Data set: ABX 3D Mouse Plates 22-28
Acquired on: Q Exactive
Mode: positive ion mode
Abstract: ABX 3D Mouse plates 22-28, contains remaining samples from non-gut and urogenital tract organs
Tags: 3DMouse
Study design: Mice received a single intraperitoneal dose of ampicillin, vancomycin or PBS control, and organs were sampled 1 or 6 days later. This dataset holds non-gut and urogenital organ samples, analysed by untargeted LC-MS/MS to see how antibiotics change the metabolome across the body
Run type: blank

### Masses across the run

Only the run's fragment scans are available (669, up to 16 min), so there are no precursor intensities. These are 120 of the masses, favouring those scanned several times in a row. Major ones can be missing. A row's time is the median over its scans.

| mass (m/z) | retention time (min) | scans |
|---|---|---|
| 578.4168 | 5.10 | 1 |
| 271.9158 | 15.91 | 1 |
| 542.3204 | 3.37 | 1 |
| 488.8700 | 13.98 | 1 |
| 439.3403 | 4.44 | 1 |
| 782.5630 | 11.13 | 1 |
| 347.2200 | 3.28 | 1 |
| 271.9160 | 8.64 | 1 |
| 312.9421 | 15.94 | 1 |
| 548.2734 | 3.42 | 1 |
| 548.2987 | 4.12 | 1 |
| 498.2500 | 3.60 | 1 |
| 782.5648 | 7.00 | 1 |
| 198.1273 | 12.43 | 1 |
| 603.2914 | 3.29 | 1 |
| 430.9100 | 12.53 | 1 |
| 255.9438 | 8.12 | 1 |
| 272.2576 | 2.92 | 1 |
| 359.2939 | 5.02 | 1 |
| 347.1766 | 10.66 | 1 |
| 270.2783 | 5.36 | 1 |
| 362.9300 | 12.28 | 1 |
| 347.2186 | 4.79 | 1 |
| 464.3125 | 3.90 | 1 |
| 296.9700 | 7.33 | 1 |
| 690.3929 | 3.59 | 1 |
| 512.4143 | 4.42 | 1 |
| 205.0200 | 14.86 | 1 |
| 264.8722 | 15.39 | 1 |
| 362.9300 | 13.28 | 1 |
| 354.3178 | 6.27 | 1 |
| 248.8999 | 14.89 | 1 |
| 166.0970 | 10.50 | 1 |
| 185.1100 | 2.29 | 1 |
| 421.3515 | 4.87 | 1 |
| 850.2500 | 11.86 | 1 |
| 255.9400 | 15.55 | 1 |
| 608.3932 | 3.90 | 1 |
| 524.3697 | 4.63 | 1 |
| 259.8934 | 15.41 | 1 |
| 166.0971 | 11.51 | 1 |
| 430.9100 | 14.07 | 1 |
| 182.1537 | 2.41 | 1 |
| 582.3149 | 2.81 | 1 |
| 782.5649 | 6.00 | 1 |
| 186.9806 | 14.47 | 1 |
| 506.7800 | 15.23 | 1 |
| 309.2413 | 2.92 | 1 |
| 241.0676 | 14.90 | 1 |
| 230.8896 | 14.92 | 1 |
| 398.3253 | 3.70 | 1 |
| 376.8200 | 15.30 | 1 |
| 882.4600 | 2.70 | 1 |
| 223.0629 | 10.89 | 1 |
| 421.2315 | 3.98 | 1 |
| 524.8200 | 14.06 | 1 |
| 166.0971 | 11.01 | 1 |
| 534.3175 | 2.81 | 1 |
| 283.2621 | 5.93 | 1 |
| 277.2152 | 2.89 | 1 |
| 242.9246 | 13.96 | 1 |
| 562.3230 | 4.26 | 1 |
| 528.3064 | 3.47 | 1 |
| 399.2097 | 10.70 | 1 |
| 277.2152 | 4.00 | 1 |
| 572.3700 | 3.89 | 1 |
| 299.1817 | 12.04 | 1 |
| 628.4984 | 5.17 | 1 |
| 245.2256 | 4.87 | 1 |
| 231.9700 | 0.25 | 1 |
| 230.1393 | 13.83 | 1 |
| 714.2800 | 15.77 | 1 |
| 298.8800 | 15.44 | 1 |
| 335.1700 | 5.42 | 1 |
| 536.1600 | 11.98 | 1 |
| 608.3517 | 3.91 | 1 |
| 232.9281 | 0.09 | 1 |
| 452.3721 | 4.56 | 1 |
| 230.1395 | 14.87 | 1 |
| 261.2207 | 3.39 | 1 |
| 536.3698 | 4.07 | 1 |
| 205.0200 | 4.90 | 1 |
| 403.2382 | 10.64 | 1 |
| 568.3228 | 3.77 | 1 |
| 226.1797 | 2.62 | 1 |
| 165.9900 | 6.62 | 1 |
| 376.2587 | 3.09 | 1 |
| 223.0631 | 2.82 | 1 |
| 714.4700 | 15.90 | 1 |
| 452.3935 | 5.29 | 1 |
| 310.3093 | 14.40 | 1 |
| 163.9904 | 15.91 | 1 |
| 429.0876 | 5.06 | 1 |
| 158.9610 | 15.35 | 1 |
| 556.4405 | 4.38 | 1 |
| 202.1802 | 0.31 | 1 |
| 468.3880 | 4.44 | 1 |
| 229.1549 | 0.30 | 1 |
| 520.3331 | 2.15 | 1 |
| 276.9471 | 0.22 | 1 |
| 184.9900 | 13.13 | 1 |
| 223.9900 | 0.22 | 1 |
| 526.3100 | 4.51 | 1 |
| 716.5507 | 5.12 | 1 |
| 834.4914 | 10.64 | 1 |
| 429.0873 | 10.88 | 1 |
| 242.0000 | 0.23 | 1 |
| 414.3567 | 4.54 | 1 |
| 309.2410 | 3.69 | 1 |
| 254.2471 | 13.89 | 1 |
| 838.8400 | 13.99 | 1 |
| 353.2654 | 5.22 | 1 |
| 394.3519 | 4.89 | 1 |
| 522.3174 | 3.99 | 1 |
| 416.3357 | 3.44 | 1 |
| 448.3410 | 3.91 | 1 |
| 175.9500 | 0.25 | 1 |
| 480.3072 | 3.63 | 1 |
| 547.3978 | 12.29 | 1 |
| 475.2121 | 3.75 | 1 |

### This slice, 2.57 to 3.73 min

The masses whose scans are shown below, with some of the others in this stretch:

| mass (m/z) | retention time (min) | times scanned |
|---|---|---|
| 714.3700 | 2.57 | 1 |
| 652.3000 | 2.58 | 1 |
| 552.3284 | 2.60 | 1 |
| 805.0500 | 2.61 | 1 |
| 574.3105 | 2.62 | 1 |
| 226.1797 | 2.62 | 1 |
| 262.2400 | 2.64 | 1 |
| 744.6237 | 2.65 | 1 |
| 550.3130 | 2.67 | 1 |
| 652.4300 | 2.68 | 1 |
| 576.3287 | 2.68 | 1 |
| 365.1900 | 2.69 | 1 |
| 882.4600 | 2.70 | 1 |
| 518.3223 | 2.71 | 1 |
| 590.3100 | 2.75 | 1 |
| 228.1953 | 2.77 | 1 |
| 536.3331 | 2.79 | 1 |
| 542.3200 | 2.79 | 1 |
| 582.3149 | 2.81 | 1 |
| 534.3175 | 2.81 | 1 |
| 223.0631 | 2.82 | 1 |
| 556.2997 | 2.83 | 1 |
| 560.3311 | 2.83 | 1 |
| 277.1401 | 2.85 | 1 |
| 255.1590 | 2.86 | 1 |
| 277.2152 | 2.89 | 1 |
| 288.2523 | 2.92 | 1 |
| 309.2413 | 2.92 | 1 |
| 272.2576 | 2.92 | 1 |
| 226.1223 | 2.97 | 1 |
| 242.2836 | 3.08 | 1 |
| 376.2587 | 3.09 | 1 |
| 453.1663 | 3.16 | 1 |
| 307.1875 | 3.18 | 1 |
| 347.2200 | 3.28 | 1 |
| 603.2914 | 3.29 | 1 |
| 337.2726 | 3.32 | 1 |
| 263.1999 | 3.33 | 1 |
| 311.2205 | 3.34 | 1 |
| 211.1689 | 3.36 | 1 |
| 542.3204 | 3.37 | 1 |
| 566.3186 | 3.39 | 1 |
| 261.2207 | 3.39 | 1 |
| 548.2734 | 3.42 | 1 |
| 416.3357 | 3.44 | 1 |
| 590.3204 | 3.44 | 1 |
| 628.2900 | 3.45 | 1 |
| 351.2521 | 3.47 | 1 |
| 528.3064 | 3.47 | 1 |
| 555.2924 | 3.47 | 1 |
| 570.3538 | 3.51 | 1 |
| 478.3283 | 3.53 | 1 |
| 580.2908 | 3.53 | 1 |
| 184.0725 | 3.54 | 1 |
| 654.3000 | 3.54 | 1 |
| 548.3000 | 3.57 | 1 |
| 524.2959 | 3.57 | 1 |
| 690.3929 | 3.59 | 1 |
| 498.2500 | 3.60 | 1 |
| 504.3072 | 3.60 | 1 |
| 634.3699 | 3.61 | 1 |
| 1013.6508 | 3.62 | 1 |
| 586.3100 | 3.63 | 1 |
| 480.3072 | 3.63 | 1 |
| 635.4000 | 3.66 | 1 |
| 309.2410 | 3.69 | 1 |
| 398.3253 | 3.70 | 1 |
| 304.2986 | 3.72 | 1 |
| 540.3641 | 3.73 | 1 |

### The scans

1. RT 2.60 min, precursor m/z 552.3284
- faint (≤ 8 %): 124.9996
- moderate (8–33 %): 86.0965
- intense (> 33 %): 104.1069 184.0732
Tentatively the lipid LPC 18:2;O2 (C26H50NO9P, [M+H]+). Estimated probability 0.91.
Peak assignments:
  86.0965: C5H12N+
  104.1069: C5H14NO+
  124.9996: C2H6O4P+
  184.0732: C5H15NO4P+

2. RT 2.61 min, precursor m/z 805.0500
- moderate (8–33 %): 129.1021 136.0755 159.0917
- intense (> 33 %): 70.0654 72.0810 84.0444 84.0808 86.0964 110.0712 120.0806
Low-mass fragments fit 159.0917 C10H11N2+, 136.0755 C8H10NO+, 129.1021 C6H13N2O+, 120.0806 C8H10N+, 110.0712 C5H8N3+, 86.0964 C5H12N+, 84.0808 C5H10N+, 84.0444 C4H6NO+, 72.0810 C4H10N+, 70.0654 C4H8N+. Possible markers: 159.0917 (tryptophan immonium), 136.0755 (tyrosine immonium), 120.0806 (phenylalanine immonium).

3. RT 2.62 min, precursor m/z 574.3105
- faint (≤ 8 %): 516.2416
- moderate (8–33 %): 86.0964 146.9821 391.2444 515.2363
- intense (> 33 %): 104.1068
Elutes with scan 1, and the two masses fit one molecule, C26H50NO9P, as [M+H]+ there and [M+Na]+ here. Tentatively the lipid LPC 18:2;O2 (C26H50NO9P, [M+Na]+). Estimated probability 0.80.
Peak assignments:
  86.0964: C5H12N+
  104.1068: C5H14NO+
  146.9821: C2H5NaO4P+
  391.2444: C21H36NaO5+
  515.2363: C23H41NaO9P+ loss of C3H9N

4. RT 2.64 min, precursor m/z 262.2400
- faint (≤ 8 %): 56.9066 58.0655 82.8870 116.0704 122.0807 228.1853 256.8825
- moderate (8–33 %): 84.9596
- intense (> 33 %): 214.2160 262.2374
Low-mass fragments fit 58.0655 C3H8N+.

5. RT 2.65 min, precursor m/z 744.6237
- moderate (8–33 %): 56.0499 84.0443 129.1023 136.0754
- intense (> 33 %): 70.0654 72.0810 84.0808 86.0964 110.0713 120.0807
Low-mass fragments fit 136.0754 C8H10NO+, 129.1023 C6H13N2O+, 120.0807 C8H10N+, 110.0713 C5H8N3+, 86.0964 C5H12N+, 84.0808 C5H10N+, 84.0443 C4H6NO+, 72.0810 C4H10N+, 70.0654 C4H8N+, 56.0499 C3H6N+. Possible markers: 136.0754 (tyrosine immonium), 120.0807 (phenylalanine immonium), 110.0713 (histidine immonium).

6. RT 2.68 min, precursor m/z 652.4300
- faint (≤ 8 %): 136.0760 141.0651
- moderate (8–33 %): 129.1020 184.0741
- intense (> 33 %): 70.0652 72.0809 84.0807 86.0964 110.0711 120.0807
Low-mass fragments fit 141.0651 C6H9N2O2+, 136.0760 C8H10NO+, 129.1020 C6H13N2O+, 120.0807 C8H10N+, 110.0711 C5H8N3+, 86.0964 C5H12N+, 84.0807 C5H10N+, 72.0809 C4H10N+, 70.0652 C4H8N+. Possible markers: 120.0807 (phenylalanine immonium), 110.0711 (histidine immonium), 84.0807 (lysine or pipecolate immonium). Tentative formulas, best first: C38H58N3O6+, score 0.25.

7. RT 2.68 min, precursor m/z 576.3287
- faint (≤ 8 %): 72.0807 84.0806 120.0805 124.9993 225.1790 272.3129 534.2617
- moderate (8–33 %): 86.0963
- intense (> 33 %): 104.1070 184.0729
C28H51NO9P+; most likely C28H50NO9P as [M+H]+. No structure assigned. Estimated probability 0.96. Class: Glycerophospholipids.
Peak assignments:
  72.0807: C4H10N+
  86.0963: C5H12N+
  104.1070: C5H14NO+
  120.0805: C8H10N+
  124.9993: C2H6O4P+
  184.0729: C5H15NO4P+

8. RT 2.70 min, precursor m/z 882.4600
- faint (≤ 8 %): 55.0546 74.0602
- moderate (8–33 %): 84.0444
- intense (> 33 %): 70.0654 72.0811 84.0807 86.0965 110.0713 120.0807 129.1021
Low-mass fragments fit 129.1021 C6H13N2O+, 120.0807 C8H10N+, 110.0713 C5H8N3+, 86.0965 C5H12N+, 84.0807 C5H10N+, 84.0444 C4H6NO+, 74.0602 C3H8NO+, 72.0811 C4H10N+, 70.0654 C4H8N+, 55.0546 C4H7+. Possible markers: 120.0807 (phenylalanine immonium), 110.0713 (histidine immonium), 86.0965 (leucine or isoleucine immonium).

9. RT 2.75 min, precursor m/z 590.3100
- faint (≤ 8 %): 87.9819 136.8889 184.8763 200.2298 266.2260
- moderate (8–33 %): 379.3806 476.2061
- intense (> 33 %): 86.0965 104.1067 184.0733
Ion formula probably C28H49NO10P+. Estimated probability 0.75.
Peak assignments:
  86.0965: C5H12N+
  104.1067: C5H14NO+
  184.0733: C5H15NO4P+

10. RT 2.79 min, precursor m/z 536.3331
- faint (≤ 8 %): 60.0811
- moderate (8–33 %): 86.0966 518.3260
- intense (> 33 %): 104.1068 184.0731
Tentatively the lipid LPC 18:2;O (C26H50NO8P, [M+H]+). Estimated probability 0.95.
Peak assignments:
  86.0966: C5H12N+
  104.1068: C5H14NO+
  184.0731: C5H15NO4P+

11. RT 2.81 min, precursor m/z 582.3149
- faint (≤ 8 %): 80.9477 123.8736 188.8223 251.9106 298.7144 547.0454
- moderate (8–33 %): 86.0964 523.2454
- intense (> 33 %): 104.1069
Tentatively the lipid PC 20:3 (C28H50NO8P, [M+Na]+). Estimated probability 0.56.
Peak assignments:
  86.0964: C5H12N+
  104.1069: C5H14NO+

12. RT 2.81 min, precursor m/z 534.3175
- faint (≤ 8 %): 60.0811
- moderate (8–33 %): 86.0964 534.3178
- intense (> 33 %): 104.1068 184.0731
Likely the lipid PC 18:2 (C26H48NO8P, [M+H]+). Estimated probability 0.88.
Peak assignments:
  60.0811: C3H10N+
  86.0964: C5H12N+
  104.1068: C5H14NO+
  184.0731: C5H15NO4P+
  534.3178: C26H49NO8P+ precursor

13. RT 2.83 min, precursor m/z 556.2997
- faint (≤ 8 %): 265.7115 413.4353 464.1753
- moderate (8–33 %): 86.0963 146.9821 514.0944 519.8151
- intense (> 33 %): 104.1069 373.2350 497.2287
Elutes with scan 12, and the two masses fit one molecule, C26H48NO8P, as [M+H]+ there and [M+Na]+ here. That would make the ion C26H48NNaO8P+.
Peak assignments:
  86.0963: C5H12N+
  104.1069: C5H14NO+
  146.9821: C2H5NaO4P+
  497.2287: C23H39NaO8P+ loss of C3H9N
Candidates for C26H48NO8P [M+Na]+, with the chance of each:
  CCCCCc1oc(CCCCCCC(=O)OCC(O)COP(=O)([O-])OCC[N+](C)(C)C)c(C)c1C (in silico) 0.12
  CCCCCc1oc(CCCCCCC(=O)OC(CO)COP(=O)([O-])OCC[N+](C)(C)C)c(C)c1C (in silico) 0.05
  other 0.83

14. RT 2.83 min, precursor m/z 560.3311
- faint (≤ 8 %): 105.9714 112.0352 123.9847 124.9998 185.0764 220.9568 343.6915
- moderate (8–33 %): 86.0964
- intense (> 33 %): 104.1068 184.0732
Appears at about the same time as scan 11, and the two masses fit one molecule, C28H50NO8P, as [M+Na]+ there and [M+H]+ here. The ion is then C28H51NO8P+.
Peak assignments:
  86.0964: C5H12N+
  104.1068: C5H14NO+
  124.9998: C2H6O4P+
  184.0732: C5H15NO4P+

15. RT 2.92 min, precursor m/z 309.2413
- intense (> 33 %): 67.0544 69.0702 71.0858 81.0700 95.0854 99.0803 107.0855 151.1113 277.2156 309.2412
Tentatively the lipid FA 18:3;O methyl ester (C19H32O3, [M+H]+). Estimated probability 0.62.
Peak assignments:
  67.0544: C5H7+
  69.0702: C5H9+
  71.0858: C5H11+
  81.0700: C6H9+
  95.0854: C7H11+
  99.0803: C6H11O+
  107.0855: C8H11+
  151.1113: C10H15O+
  277.2156: C18H29O2+ loss of CH4O
  309.2412: C19H33O3+ precursor

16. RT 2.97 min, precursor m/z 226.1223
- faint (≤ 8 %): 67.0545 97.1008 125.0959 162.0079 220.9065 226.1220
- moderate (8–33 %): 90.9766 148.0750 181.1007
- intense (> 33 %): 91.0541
C15H16NO+; most likely C15H15NO as [M+H]+. No structure assigned. Estimated probability 0.96.
Peak assignments:
  91.0541: C7H7+
  148.0750: C9H10NO+ loss of C6H6
  181.1007: C14H13+ loss of CH3NO
  226.1220: C15H16NO+ precursor
Candidates for C15H15NO [M+H]+, with the chance of each:
  N,N-dibenzylformamide, O=CN(Cc1ccccc1)Cc1ccccc1 0.35
  N-Benzyl-2-phenylacetamide, O=C(Cc1ccccc1)NCc1ccccc1 0.12
  other 0.53

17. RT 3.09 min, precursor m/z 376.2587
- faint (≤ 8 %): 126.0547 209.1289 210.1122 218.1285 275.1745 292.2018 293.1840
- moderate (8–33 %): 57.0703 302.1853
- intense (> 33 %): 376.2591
[M+H]+ of C21H33N3O3, probably CC(C)(C)C(=O)Nc1cc(NC(=O)C(C)(C)C)cc(NC(=O)C(C)(C)C)c1. Estimated probability 0.75. Class: Benzene and substituted derivatives.
Peak assignments:
  57.0703: C4H9+ (*C(C)(C)C)
  126.0547: C6H8NO2+
  209.1289: C11H17N2O2+
  210.1122: C11H16NO3+
  218.1285: C12H16N3O+
  275.1745: C16H23N2O2+ (*c1cc(NC(=O)C(C)(C)C)cc(NC(=O)C(C)(C)C)c1)
  292.2018: C16H26N3O2+ (*Nc1cc(NC(=O)C(C)(C)C)cc(NC(=O)C(C)(C)C)c1)
  302.1853: C17H24N3O2+ loss of C4H10O
  376.2591: C21H34N3O3+ precursor
Candidates for C21H33N3O3 [M+H]+, with the chance of each:
  CC(C)(C)C(=O)Nc1cc(NC(=O)C(C)(C)C)cc(NC(=O)C(C)(C)C)c1 0.75
  other 0.25

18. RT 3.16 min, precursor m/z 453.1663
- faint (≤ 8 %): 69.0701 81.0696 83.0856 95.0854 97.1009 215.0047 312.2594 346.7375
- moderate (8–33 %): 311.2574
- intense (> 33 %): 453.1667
Low-mass fragments fit 97.1009 C7H13+, 95.0854 C7H11+, 83.0856 C6H11+, 81.0696 C6H9+, 69.0701 C5H9+.

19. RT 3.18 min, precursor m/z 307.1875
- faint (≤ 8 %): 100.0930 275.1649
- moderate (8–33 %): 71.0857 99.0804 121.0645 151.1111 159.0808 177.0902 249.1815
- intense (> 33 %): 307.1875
Low-mass fragments fit 99.0804 C6H11O+, 71.0857 C5H11+.

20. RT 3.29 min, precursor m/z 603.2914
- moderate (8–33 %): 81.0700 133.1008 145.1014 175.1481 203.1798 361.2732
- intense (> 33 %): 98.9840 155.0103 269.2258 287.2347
Ion formula probably C29H48O11P+. Estimated probability 0.69.
Peak assignments:
  81.0700: C6H9+
  98.9840: H4O4P+
  133.1008: C10H13+
  145.1014: C11H13+
  155.0103: C3H8O5P+
  175.1481: C13H19+
  203.1798: C15H23+
  269.2258: C20H29+
  361.2732: C23H37O3+

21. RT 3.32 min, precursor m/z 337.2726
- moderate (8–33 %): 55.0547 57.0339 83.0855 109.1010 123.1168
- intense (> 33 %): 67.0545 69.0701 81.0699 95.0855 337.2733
Likely the lipid MG 18:2 (C21H38O4, [M+H-H2O]+). Estimated probability 0.89.
Peak assignments:
  55.0547: C4H7+
  57.0339: C3H5O+
  67.0545: C5H7+
  69.0701: C5H9+
  81.0699: C6H9+
  83.0855: C6H11+
  95.0855: C7H11+
  109.1010: C8H13+
  123.1168: C9H15+
  337.2733: C21H37O3+ precursor

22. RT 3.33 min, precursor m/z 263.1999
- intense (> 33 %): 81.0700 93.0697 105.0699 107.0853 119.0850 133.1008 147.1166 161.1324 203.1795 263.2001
Likely the lipid FA 17:3;O (C17H28O3, [M+H-H2O]+). Estimated probability 0.70.
Peak assignments:
  81.0700: C6H9+
  93.0697: C7H9+
  105.0699: C8H9+
  107.0853: C8H11+
  119.0850: C9H11+
  133.1008: C10H13+
  147.1166: C11H15+
  161.1324: C12H17+
  203.1795: C15H23+ loss of C2H4O2
  263.2001: C17H27O2+ precursor

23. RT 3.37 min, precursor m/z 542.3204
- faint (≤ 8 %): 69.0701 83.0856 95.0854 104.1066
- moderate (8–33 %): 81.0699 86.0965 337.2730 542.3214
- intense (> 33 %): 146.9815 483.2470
Likely the lipid LPC 18:2 (C26H50NO7P, [M+Na]+). Estimated probability 0.82.
Peak assignments:
  69.0701: C5H9+
  81.0699: C6H9+
  86.0965: C5H12N+
  95.0854: C7H11+
  104.1066: C5H14NO+
  146.9815: C2H5NaO4P+
  337.2730: C21H37O3+
  483.2470: C23H41NaO7P+ loss of C3H9N
  542.3214: C26H50NNaO7P+ precursor

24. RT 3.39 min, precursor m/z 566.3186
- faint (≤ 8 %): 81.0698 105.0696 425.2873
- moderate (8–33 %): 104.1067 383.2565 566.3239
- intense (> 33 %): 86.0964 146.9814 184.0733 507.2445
Losses from the precursor: C3H9N to 507.2445. Low-mass fragments fit 105.0696 C8H9+, 104.1067 C5H14NO+, 86.0964 C5H12N+, 81.0698 C6H9+. Possible markers: 104.1067 (choline).

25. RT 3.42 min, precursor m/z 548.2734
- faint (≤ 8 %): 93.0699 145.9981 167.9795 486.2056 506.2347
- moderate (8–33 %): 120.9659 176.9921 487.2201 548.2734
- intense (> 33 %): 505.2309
Likely the lipid LPE 22:6 (C27H44NO7P, [M+Na]+). Estimated probability 0.76.
Peak assignments:
  93.0699: C7H9+
  145.9981: C2H6NNaO3P+
  176.9921: C3H7NaO5P+
  487.2201: C25H37NaO6P+ loss of C2H7NO
  505.2309: C25H39NaO7P+ loss of C2H5N
  548.2734: C27H44NNaO7P+ precursor

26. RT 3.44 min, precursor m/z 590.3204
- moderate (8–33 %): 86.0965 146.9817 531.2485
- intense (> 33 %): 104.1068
Tentatively the lipid LPC 22:6 (C30H50NO7P, [M+Na]+). Estimated probability 0.68.
Peak assignments:
  86.0965: C5H12N+
  104.1068: C5H14NO+
  146.9817: C2H5NaO4P+
  531.2485: C27H41NaO7P+ loss of C3H9N

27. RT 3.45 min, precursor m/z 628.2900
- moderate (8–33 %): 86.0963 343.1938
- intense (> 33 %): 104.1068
Low-mass fragments fit 104.1068 C5H14NO+, 86.0963 C5H12N+. Possible markers: 104.1068 (choline).

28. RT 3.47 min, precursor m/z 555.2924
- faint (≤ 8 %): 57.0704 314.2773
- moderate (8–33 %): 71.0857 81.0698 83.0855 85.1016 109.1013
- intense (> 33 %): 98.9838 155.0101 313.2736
Tentatively the lipid LPI 16:0 (C25H49O12P, [M+H-H2O]+). Estimated probability 0.64.
Peak assignments:
  57.0704: C4H9+
  71.0857: C5H11+
  81.0698: C6H9+
  83.0855: C6H11+
  85.1016: C6H13+
  98.9838: H4O4P+
  109.1013: C8H13+
  155.0101: C3H8O5P+
  313.2736: C19H37O3+

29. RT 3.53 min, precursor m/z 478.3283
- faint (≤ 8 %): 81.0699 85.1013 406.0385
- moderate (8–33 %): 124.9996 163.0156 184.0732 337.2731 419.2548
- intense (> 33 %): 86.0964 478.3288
Likely the lipid LPC 16:0 (C24H50NO7P, [M+H-H2O]+). Estimated probability 0.78.
Peak assignments:
  81.0699: C6H9+
  85.1013: C6H13+
  86.0964: C5H12N+
  124.9996: C2H6O4P+
  163.0156: C5H8O4P+
  184.0732: C5H15NO4P+
  337.2731: C21H37O3+
  419.2548: C21H40O6P+ loss of C3H9N
  478.3288: C24H49NO6P+ precursor

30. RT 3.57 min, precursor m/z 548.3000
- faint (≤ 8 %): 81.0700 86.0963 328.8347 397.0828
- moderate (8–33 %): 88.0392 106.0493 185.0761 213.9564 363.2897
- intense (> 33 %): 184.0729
Tentatively the lipid LPS 20:3 (C26H46NO9P, [M+H]+). Estimated probability 0.64.
Peak assignments:
  81.0700: C6H9+
  86.0963: C5H12N+
  88.0392: C3H6NO2+
  106.0493: C3H8NO3+
  184.0729: C5H15NO4P+
  363.2897: C23H39O3+

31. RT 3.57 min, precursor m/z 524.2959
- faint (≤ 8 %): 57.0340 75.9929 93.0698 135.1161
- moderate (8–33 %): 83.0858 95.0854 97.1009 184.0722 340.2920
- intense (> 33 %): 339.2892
Ion formula C24H47NO9P+; adduct and structure open. Estimated probability 0.91. Class: Glycerophospholipids.
Peak assignments:
  57.0340: C3H5O+
  83.0858: C6H11+
  93.0698: C7H9+
  95.0854: C7H11+
  97.1009: C7H13+
  135.1161: C10H15+
  184.0722: C5H15NO4P+
  339.2892: C21H39O3+

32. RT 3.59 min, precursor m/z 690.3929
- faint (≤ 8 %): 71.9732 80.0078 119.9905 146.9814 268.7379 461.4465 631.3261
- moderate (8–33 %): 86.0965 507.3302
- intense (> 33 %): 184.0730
Low-mass fragments fit 86.0965 C5H12N+. Tentative formulas, best first: C32H62NNaO11P+, score 0.44.

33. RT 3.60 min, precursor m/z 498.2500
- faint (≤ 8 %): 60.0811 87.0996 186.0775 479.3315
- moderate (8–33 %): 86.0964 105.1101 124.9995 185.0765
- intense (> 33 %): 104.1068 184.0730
Low-mass fragments fit 104.1068 C5H14NO+, 86.0964 C5H12N+, 60.0811 C3H10N+. Possible markers: 104.1068 (choline).

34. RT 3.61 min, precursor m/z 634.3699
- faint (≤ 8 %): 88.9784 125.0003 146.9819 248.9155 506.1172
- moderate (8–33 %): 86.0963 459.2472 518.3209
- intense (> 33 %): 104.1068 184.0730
Ion formula C31H57NO10P+; adduct and structure open. Estimated probability 0.98. Class: Glycerophospholipids.
Peak assignments:
  86.0963: C5H12N+
  104.1068: C5H14NO+
  125.0003: C2H6O4P+
  184.0730: C5H15NO4P+

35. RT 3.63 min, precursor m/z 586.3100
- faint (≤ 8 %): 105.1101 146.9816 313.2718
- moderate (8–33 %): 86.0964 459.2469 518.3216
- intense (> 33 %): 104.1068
Low-mass fragments fit 104.1068 C5H14NO+, 86.0964 C5H12N+. Possible markers: 104.1068 (choline).

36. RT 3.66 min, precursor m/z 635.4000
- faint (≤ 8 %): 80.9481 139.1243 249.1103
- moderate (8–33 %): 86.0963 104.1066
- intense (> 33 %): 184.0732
Low-mass fragments fit 104.1066 C5H14NO+, 86.0963 C5H12N+. Possible markers: 104.1066 (choline).

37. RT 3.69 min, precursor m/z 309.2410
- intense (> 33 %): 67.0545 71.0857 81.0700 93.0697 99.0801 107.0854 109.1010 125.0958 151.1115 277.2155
Tentatively the lipid FA 18:3;O methyl ester (C19H32O3, [M+H]+). Estimated probability 0.63.
Peak assignments:
  67.0545: C5H7+
  71.0857: C5H11+
  81.0700: C6H9+
  93.0697: C7H9+
  99.0801: C6H11O+
  107.0854: C8H11+
  109.1010: C8H13+
  125.0958: C8H13O+
  151.1115: C10H15O+
  277.2155: C18H29O2+ loss of CH4O

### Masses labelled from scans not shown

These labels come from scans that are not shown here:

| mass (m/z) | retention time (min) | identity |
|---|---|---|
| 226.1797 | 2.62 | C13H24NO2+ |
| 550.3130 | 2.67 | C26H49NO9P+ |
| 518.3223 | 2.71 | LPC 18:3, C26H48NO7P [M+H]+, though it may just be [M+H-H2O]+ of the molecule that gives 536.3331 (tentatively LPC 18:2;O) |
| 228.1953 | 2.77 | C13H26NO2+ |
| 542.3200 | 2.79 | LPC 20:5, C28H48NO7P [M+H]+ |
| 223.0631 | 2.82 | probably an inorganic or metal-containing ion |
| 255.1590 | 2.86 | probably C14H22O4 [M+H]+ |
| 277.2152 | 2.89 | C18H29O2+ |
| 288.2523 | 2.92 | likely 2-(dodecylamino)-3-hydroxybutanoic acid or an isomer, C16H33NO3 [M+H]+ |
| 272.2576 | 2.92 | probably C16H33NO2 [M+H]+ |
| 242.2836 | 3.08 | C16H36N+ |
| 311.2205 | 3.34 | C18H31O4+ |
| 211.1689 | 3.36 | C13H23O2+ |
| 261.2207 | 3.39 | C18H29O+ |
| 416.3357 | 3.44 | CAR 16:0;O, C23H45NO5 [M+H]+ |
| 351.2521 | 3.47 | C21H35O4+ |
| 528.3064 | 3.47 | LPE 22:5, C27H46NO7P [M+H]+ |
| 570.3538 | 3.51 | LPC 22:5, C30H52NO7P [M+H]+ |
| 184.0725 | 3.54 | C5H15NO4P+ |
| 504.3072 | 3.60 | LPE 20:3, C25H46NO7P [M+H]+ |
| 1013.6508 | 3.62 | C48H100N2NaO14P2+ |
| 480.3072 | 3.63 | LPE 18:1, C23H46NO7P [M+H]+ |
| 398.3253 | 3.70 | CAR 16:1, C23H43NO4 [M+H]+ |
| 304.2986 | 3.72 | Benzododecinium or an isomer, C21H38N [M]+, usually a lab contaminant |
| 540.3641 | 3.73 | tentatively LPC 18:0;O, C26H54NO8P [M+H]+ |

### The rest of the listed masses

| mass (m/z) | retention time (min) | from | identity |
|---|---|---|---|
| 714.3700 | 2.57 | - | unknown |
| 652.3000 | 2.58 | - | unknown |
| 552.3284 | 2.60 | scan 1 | tentatively LPC 18:2;O2, C26H50NO9P [M+H]+ |
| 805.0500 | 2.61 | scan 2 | unknown |
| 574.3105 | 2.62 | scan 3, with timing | probably [M+Na]+ of the molecule that gives 552.3284 (tentatively LPC 18:2;O2) |
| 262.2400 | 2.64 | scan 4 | unknown |
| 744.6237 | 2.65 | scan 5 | unknown |
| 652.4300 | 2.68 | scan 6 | unknown |
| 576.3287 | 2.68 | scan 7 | probably C28H50NO9P [M+H]+ |
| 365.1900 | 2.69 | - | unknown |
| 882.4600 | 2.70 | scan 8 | unknown |
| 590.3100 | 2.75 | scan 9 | tentatively C28H49NO10P+ |
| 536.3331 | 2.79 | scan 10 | tentatively LPC 18:2;O, C26H50NO8P [M+H]+ |
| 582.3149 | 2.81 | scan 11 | tentatively PC 20:3, C28H50NO8P [M+Na]+ |
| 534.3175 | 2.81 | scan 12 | likely PC 18:2, C26H48NO8P [M+H]+ |
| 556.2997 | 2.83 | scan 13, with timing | probably [M+Na]+ of the molecule that gives 534.3175 (likely PC 18:2) |
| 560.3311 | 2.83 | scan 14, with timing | probably [M+H]+ of the molecule that gives 582.3149 (tentatively PC 20:3) |
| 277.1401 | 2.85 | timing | probably [M+Na]+ of the molecule that gives 255.1590 (C14H22O4) |
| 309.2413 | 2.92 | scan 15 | tentatively FA 18:3;O methyl ester, C19H32O3 [M+H]+ |
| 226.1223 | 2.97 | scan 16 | probably C15H15NO [M+H]+ |
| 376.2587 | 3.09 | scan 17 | likely CC(C)(C)C(=O)Nc1cc(NC(=O)C(C)(C)C)cc(NC(=O)C(C)(C)C)c1, C21H33N3O3 [M+H]+, usually a lab contaminant |
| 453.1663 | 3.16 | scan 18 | unknown |
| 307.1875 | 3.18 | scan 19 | unknown |
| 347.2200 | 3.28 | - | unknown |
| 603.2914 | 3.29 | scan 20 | tentatively C29H48O11P+ |
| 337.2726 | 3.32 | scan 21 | likely MG 18:2, C21H38O4 [M+H-H2O]+ |
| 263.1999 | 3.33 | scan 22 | likely FA 17:3;O, C17H28O3 [M+H-H2O]+ |
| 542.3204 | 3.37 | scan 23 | likely LPC 18:2, C26H50NO7P [M+Na]+ |
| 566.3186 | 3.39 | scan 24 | unknown |
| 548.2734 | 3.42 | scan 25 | likely LPE 22:6, C27H44NO7P [M+Na]+ |
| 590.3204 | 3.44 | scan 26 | tentatively LPC 22:6, C30H50NO7P [M+Na]+ |
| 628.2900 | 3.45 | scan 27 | unknown |
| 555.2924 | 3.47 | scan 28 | tentatively LPI 16:0, C25H49O12P [M+H-H2O]+ |
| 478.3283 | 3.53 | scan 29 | likely LPC 16:0, C24H50NO7P [M+H-H2O]+ |
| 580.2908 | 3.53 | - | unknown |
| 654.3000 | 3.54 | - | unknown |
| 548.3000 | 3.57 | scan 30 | tentatively LPS 20:3, C26H46NO9P [M+H]+ |
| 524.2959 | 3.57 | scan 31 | C24H47NO9P+ |
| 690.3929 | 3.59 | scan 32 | unknown |
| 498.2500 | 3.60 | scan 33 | unknown |
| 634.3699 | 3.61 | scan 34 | C31H57NO10P+ |
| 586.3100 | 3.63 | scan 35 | unknown |
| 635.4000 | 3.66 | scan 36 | unknown |
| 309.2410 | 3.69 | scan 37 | tentatively FA 18:3;O methyl ester, C19H32O3 [M+H]+ |

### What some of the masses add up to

- At 2.60 min, 2 masses probably come from one molecule, tentatively LPC 18:2;O2 (C26H50NO9P): 552.3284 [M+H]+ and 574.3105 [M+Na]+.
- At 2.81 min, 2 masses probably come from one molecule, tentatively PC 20:3 (C28H50NO8P): 582.3149 [M+Na]+ and 560.3311 [M+H]+.
- At 2.81 min, 2 masses probably come from one molecule, likely PC 18:2 (C26H48NO8P): 534.3175 [M+H]+ and 556.2997 [M+Na]+.
- At 2.86 min, 2 masses probably come from one molecule, C14H22O4: 255.1590 [M+H]+ and 277.1401 [M+Na]+.